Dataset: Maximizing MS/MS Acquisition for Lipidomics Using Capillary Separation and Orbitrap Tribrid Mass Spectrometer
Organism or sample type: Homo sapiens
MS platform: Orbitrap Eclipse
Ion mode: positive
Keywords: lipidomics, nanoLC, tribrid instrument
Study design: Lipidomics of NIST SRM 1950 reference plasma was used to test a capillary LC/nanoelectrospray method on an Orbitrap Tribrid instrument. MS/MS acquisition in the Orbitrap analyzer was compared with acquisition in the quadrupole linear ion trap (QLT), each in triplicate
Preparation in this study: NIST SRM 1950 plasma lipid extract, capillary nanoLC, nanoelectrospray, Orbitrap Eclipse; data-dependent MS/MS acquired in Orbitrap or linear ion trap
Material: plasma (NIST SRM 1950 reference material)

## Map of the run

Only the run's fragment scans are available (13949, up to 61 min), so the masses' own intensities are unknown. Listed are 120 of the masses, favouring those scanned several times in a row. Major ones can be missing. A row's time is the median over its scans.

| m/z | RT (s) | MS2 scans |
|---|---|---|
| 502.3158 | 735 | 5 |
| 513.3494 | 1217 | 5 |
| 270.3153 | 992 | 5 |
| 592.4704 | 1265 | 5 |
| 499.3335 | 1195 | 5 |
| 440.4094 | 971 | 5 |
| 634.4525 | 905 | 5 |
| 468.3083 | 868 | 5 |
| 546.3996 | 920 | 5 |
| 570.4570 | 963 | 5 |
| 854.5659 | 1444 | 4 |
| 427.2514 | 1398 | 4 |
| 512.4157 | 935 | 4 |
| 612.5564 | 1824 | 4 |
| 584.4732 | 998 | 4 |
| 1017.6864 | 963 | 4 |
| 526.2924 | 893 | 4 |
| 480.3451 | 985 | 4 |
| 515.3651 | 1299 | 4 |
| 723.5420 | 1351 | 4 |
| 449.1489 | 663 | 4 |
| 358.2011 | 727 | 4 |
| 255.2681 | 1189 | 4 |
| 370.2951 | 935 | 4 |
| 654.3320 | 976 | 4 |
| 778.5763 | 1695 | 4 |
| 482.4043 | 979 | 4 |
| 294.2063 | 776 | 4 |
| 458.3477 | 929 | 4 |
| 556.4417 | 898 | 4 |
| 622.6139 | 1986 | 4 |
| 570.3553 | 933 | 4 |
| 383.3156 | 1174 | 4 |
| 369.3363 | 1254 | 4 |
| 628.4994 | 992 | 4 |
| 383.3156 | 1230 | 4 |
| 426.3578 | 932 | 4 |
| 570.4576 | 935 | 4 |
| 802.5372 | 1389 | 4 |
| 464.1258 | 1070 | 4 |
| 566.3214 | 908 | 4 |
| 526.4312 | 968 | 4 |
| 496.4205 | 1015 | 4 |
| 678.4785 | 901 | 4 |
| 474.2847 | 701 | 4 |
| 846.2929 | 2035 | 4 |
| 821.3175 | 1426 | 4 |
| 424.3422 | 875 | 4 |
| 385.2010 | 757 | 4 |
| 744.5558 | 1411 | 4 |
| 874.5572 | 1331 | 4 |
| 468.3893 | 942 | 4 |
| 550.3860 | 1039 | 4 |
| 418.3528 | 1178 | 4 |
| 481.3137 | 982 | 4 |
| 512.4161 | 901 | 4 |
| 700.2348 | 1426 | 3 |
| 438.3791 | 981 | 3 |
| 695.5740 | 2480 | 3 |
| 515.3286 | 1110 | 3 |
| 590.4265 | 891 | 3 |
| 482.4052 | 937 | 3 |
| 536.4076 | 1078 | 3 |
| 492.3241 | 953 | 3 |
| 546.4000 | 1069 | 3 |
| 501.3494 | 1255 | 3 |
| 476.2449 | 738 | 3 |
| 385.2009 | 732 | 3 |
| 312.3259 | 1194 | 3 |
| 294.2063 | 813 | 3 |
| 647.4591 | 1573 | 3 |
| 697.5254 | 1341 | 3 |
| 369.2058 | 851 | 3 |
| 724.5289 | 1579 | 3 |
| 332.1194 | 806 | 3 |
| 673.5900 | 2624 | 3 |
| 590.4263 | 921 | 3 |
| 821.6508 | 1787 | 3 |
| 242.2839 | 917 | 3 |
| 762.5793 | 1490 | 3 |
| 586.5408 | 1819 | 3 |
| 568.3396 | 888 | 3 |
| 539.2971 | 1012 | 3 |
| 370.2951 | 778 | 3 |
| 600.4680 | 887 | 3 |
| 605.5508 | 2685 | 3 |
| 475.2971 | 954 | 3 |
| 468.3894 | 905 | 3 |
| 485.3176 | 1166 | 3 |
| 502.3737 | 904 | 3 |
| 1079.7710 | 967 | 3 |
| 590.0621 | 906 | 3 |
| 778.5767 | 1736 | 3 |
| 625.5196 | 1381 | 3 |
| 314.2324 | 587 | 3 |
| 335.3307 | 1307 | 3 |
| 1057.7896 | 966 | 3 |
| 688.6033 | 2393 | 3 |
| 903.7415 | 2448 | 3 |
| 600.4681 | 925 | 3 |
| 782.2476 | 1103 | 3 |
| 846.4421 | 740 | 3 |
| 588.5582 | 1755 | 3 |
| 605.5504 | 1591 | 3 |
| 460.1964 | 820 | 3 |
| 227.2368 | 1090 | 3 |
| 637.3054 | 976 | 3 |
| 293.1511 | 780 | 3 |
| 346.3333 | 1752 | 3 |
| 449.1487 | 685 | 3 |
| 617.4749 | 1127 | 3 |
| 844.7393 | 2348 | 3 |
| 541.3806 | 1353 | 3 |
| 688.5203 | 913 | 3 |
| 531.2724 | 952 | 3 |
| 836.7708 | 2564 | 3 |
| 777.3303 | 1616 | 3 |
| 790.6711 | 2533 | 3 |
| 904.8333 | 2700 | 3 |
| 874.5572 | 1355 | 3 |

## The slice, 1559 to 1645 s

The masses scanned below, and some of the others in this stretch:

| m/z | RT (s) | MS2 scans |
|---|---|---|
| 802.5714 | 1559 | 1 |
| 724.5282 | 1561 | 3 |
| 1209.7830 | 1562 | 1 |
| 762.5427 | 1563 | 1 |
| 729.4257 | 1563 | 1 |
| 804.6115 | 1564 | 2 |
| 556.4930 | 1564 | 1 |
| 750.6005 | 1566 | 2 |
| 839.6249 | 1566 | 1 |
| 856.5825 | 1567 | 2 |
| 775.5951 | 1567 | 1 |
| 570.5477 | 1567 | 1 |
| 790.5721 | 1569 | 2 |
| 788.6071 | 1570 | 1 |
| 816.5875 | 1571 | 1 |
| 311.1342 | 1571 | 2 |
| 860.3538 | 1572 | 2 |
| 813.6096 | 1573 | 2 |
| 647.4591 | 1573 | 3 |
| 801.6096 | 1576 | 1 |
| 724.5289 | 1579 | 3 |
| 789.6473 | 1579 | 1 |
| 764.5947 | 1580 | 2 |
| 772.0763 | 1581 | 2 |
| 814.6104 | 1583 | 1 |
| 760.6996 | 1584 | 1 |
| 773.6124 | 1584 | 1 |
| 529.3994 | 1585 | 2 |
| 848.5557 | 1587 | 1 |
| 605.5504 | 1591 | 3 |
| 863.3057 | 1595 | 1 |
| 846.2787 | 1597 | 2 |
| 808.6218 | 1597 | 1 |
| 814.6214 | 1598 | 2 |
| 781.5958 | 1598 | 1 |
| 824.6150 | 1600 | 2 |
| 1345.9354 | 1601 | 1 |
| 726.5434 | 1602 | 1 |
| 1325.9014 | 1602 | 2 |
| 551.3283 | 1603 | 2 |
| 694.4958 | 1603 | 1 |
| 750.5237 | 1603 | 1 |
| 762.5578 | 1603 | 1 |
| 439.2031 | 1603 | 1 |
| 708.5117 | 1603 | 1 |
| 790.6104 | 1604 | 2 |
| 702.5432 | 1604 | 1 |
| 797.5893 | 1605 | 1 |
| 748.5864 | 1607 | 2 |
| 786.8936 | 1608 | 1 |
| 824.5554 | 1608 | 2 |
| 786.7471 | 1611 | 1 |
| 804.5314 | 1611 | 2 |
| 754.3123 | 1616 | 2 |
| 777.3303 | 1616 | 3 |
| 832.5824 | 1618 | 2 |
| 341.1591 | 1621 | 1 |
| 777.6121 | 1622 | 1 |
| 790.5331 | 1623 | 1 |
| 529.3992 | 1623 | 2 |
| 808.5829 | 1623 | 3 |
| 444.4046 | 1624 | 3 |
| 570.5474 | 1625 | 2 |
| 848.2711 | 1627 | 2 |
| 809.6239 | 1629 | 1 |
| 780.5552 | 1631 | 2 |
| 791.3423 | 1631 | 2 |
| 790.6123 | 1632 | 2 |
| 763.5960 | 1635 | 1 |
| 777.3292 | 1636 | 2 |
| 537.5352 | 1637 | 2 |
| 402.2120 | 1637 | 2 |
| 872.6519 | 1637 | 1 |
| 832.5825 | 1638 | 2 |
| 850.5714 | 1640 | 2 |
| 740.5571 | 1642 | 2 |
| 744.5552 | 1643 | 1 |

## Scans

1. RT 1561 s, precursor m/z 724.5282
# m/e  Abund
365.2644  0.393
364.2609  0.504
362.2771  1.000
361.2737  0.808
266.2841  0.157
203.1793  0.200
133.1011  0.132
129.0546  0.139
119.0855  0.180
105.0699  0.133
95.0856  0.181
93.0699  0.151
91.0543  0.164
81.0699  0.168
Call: Assigned ions: 364.2609 C18H39NO4P+, 361.2737 C23H37O3+. The ion is C41H75NO7P+.

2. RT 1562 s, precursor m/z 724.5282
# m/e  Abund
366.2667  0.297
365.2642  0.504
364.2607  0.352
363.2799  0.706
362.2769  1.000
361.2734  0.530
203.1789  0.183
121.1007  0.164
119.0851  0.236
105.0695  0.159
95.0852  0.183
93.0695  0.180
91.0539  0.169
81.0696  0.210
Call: Fragment formulas: 364.2607 C18H39NO4P+, 361.2734 C23H37O3+, 203.1789 C15H23+, 119.0851 C9H11+, 95.0852 C7H11+, 81.0696 C6H9+. The ion is C41H75NO7P+. Likely class: Glycerophospholipids.

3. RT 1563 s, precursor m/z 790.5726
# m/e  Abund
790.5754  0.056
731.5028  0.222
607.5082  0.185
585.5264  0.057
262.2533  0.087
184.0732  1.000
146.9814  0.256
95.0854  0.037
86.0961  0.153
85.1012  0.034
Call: Assigned product ions: 607.5082 C41H67O3+, 146.9814 C2H5NaO4P+, 86.0961 C5H12N+. Best ion formula, uncertain: C44H82NNaO7P+.

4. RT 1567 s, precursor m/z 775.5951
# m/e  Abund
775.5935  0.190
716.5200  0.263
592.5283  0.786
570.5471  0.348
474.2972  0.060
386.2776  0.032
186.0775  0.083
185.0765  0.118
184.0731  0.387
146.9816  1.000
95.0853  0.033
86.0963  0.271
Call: Neutral losses: C3H9N to 716.5200. Best ion formula, uncertain: C42H84N2O8P+. This scan alone may not settle the call.

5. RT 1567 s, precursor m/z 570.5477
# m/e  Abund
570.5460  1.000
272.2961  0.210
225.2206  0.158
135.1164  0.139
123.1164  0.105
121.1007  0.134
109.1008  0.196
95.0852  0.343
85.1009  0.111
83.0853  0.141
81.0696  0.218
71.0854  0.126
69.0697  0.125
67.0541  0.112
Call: By mass alone: 135.1164 C10H15+, 109.1008 C8H13+, 95.0852 C7H11+, 83.0853 C6H11+, 81.0696 C6H9+.

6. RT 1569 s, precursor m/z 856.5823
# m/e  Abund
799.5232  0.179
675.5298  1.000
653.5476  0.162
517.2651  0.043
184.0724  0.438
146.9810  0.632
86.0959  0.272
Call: Assigned product ions: 799.5232 C45H77NaO8P+, 146.9810 C2H5NaO4P+, 86.0959 C5H12N+. Best ion formula, uncertain: C48H84NNaO8P+.

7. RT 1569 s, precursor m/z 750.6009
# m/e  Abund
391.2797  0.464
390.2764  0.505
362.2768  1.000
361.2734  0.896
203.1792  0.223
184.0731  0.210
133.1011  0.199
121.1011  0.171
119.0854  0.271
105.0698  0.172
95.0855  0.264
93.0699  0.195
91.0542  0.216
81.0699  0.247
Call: By mass alone: 133.1011 C10H13+, 119.0854 C9H11+, 95.0855 C7H11+, 91.0542 C7H7+, 81.0699 C6H9+.

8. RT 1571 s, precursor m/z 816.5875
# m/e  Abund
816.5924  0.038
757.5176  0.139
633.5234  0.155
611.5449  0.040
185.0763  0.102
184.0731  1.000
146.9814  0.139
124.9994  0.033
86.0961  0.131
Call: Assigned product ions: 633.5234 C43H69O3+, 146.9814 C2H5NaO4P+. Best ion formula, uncertain: C46H84NNaO7P+.

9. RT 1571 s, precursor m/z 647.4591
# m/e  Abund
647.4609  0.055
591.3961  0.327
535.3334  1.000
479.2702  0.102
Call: Neutral losses: C4H8 to 591.3961. Fragments: 591.3961 C38H56O3P+, 535.3334 C34H48O3P+, 479.2702 C30H40O3P+. [M+H]+ of C42H63O3P; probably Irgafos 168, CC(C)(C)c1ccc(OP(Oc2ccc(C(C)(C)C)cc2C(C)(C)C)Oc2ccc(C(C)(C)C)cc2C(C)(C)C)c(C(C)(C)C)c1 or a near isomer.
Chance of each structure for C42H63O3P [M+H]+: 41% Irgafos 168, CC(C)(C)c1ccc(OP(Oc2ccc(C(C)(C)C)cc2C(C)(C)C)Oc2ccc(C(C)(C)C)cc2C(C)(C)C)c(C(C)(C)C)c1; 59% not listed

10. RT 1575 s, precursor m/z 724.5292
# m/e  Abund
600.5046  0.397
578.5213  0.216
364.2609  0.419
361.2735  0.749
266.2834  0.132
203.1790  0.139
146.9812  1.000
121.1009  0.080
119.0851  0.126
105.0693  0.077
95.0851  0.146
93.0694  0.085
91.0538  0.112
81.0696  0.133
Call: Best ion formula, uncertain: C41H75NO7P+. This scan alone may not settle the call.

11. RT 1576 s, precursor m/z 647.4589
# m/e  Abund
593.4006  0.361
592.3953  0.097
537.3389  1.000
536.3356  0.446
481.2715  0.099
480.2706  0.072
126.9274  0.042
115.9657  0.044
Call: Best ion formula, uncertain: C42H64O3P+. This scan alone may not settle the call. Some main peaks are unassigned, so the spectrum may be mixed.

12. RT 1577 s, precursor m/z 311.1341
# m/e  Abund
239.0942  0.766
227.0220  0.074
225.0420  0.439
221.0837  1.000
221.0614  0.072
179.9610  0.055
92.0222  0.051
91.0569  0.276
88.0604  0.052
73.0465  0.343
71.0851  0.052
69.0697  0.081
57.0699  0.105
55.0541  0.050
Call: Likely siloxane background ion.

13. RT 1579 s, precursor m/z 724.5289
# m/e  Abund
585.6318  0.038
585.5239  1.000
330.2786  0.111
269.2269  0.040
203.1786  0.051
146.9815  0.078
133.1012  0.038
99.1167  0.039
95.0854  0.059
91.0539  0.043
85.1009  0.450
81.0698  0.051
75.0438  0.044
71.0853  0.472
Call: Tentatively the lipid PE 36:3 (C41H76NO8P, [M+H-H2O]+). This scan alone may not settle the call.

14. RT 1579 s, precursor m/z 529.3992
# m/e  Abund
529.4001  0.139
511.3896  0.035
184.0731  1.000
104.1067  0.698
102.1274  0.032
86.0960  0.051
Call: Candidate ion formulas, none certain: C32H53N2O4+, score 0.80. Under C32H53N2O4+: assigned product ions: 104.1067 C5H14NO+, 86.0960 C5H12N+.

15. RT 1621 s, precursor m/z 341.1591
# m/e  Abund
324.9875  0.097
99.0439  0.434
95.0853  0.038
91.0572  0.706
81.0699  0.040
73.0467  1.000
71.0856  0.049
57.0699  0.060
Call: By mass alone: 99.0439 C5H7O2+, 57.0699 C4H9+.

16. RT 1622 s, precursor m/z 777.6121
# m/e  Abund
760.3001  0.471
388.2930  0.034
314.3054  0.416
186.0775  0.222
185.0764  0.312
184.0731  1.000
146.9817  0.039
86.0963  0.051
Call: Tentatively the lipid PC 34:1 (C42H82NO8P, [M+NH4]+). This ion alone may not settle the call.

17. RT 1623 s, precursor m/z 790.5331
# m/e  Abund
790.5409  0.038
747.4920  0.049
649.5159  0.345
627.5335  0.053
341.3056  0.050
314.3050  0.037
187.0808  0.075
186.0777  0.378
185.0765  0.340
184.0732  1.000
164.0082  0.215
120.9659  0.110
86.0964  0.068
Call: Peaks explained: 164.0082 C2H8NNaO4P+, 86.0964 C5H12N+. Best ion formula, uncertain: C43H78NNaO8P+.

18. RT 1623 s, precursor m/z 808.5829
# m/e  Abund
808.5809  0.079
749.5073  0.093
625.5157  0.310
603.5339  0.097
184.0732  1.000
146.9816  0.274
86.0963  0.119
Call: Best ion formula, uncertain: C44H84NNaO8P+. This scan alone may not settle the call.

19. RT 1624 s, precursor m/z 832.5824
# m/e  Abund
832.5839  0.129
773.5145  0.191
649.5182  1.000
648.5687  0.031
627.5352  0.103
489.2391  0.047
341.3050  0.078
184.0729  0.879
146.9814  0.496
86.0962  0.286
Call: Fragment formulas: 649.5182 C43H69O4+, 341.3050 C21H41O3+, 146.9814 C2H5NaO4P+, 86.0962 C5H12N+. Best ion formula, uncertain: C46H84NNaO8P+.

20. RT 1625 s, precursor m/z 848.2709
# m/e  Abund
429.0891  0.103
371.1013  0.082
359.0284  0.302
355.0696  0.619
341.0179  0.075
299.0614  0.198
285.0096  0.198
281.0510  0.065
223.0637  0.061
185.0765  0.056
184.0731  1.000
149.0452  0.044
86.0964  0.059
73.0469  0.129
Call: Likely siloxane background ion.

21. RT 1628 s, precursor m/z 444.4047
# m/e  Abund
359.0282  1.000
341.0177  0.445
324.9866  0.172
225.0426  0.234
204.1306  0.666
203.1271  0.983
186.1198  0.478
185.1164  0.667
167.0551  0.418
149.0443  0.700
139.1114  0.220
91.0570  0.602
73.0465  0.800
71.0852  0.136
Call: Assigned ions: 203.1271 C10H19O4+, 185.1164 C10H17O3+, 139.1114 C9H15O+. Likely formula C26H50O4 ([M+NH4]+, ion C26H54NO4+). Some main peaks are unassigned, so the spectrum may be mixed.

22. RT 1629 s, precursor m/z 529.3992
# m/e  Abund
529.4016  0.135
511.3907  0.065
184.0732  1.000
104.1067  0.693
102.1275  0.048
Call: By mass alone: 104.1067 C5H14NO+. Candidate ion formulas, none certain: C32H53N2O4+, score 0.71.

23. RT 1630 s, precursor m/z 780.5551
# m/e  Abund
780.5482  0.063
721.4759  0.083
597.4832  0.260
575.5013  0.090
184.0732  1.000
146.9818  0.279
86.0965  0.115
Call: Assigned ions: 597.4832 C32H70O7P+, 575.5013 C37H67O4+, 184.0732 C5H15NO4P+, 86.0965 C5H12N+. Likely the lipid PC 36:5 (C44H78NO8P, [M+H]+).

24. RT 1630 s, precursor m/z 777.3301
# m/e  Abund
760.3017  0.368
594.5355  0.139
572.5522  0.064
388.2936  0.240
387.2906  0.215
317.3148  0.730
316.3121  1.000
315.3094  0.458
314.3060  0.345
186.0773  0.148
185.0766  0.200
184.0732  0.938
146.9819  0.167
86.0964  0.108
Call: Neutral losses: NH3 to 760.3017. By mass alone: 86.0964 C5H12N+.

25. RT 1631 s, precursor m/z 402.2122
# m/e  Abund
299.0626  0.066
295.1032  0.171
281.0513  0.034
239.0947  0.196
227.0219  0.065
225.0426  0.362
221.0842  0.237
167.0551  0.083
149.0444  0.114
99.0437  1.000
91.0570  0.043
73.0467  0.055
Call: Likely siloxane background ion.

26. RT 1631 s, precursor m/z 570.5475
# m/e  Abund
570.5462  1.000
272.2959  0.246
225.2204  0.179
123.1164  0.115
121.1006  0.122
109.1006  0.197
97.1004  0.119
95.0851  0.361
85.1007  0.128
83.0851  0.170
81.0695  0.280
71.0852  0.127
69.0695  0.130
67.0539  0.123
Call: By mass alone: 109.1006 C8H13+, 95.0851 C7H11+, 83.0851 C6H11+, 81.0695 C6H9+, 69.0695 C5H9+.

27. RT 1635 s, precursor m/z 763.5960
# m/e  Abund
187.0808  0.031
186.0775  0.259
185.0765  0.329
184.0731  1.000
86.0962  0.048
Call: Assigned product ions: 184.0731 C5H15NO4P+, 86.0962 C5H12N+. Best ion formula, uncertain: C41H84N2O8P+.

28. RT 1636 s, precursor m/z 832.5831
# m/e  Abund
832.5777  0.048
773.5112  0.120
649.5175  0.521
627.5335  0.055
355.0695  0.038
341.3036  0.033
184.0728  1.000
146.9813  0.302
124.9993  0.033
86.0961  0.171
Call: Fragments: 649.5175 C43H69O4+, 627.5335 C41H71O4+, 146.9813 C2H5NaO4P+, 86.0961 C5H12N+. Best ion formula, uncertain: C46H84NNaO8P+.

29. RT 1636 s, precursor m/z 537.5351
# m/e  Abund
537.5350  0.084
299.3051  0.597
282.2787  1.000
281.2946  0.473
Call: [M+H]+ of C34H68N2O2; a weak lead is N-[2-(hexadecanoylamino)ethyl]hexadecanamide, CCCCCCCCCCCCCCCC(=O)NCCNC(=O)CCCCCCCCCCCCCCC or something close to it. Likely class: Fatty Acyls.

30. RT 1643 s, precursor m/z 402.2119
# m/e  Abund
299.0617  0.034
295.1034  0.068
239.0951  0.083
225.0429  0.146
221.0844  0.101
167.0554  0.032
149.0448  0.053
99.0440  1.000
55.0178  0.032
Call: Likely siloxane background ion.

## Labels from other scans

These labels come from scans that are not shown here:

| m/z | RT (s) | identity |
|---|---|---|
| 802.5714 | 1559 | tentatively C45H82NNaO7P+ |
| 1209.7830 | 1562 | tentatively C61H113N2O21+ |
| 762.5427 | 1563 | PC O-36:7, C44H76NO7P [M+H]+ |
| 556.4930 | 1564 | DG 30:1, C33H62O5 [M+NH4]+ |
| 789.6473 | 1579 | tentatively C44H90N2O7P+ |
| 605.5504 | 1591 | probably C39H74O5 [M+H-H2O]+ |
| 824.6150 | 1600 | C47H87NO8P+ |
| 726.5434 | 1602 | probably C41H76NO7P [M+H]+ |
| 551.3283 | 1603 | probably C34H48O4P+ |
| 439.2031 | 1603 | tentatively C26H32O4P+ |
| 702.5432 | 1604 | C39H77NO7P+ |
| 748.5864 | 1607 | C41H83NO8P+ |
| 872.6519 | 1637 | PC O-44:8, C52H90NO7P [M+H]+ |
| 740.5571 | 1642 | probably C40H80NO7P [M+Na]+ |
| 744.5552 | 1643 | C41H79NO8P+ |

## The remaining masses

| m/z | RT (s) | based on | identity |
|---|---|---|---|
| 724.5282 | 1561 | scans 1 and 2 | C41H75NO7P+ |
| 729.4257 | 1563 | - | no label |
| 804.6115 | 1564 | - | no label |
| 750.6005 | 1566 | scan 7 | no label |
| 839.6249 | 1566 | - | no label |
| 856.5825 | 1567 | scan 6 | tentatively C48H84NNaO8P+ |
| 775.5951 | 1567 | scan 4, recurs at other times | tentatively C42H84N2O8P+ (perhaps background, or a peak's tail) |
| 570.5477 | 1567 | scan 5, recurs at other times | no label (perhaps background, or a peak's tail) |
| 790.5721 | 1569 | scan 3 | tentatively C44H82NNaO7P+ |
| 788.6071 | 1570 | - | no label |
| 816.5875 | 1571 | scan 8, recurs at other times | tentatively C46H84NNaO7P+ (perhaps background, or a peak's tail) |
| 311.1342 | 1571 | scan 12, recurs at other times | probably a siloxane background ion (perhaps background, or a peak's tail) |
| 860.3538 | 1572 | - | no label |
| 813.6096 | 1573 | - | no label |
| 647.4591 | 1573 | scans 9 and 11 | likely Irgafos 168 or an isomer, C42H63O3P [M+H]+, usually a lab contaminant |
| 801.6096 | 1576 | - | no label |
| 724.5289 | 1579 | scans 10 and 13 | tentatively PE 36:3, C41H76NO8P [M+H-H2O]+ |
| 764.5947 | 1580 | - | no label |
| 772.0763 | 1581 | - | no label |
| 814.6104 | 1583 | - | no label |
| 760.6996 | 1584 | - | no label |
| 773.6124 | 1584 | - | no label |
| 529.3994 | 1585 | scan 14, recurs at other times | no label (perhaps background, or a peak's tail) |
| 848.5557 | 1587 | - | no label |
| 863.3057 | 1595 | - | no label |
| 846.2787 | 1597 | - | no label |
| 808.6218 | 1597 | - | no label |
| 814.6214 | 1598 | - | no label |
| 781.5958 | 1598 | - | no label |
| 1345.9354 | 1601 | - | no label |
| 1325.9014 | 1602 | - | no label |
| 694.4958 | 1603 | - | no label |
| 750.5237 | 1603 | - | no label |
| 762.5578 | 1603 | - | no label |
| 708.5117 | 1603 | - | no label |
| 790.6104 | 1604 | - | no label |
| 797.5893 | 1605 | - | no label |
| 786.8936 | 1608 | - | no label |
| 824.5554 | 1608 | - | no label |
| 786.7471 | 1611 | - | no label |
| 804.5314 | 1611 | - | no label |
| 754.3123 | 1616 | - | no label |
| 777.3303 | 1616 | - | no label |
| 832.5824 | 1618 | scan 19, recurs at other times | tentatively C46H84NNaO8P+ (perhaps background, or a peak's tail) |
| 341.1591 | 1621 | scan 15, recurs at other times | no label (perhaps background, or a peak's tail) |
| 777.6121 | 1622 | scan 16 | tentatively PC 34:1, C42H82NO8P [M+NH4]+ |
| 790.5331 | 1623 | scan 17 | tentatively C43H78NNaO8P+ |
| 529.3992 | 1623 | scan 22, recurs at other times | no label (perhaps background, or a peak's tail) |
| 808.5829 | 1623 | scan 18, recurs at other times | tentatively C44H84NNaO8P+ (perhaps background, or a peak's tail) |
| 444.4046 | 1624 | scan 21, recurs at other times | probably C26H50O4 [M+NH4]+ (the spectrum may be mixed) (perhaps background, or a peak's tail) |
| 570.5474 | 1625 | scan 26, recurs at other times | no label (perhaps background, or a peak's tail) |
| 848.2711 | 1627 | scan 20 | probably a siloxane background ion |
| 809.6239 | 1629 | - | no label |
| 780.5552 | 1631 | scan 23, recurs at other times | likely PC 36:5, C44H78NO8P [M+H]+ (perhaps background, or a peak's tail) |
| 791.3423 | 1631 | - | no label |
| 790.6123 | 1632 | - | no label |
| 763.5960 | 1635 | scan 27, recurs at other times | tentatively C41H84N2O8P+ (perhaps background, or a peak's tail) |
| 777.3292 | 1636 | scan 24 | no label |
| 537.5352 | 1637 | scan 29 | tentatively N-[2-(hexadecanoylamino)ethyl]hexadecanamide or an isomer, C34H68N2O2 [M+H]+, usually a lab contaminant |
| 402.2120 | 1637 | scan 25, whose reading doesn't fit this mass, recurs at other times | no label (perhaps background, or a peak's tail) |
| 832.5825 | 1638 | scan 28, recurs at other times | tentatively C46H84NNaO8P+ (perhaps background, or a peak's tail) |
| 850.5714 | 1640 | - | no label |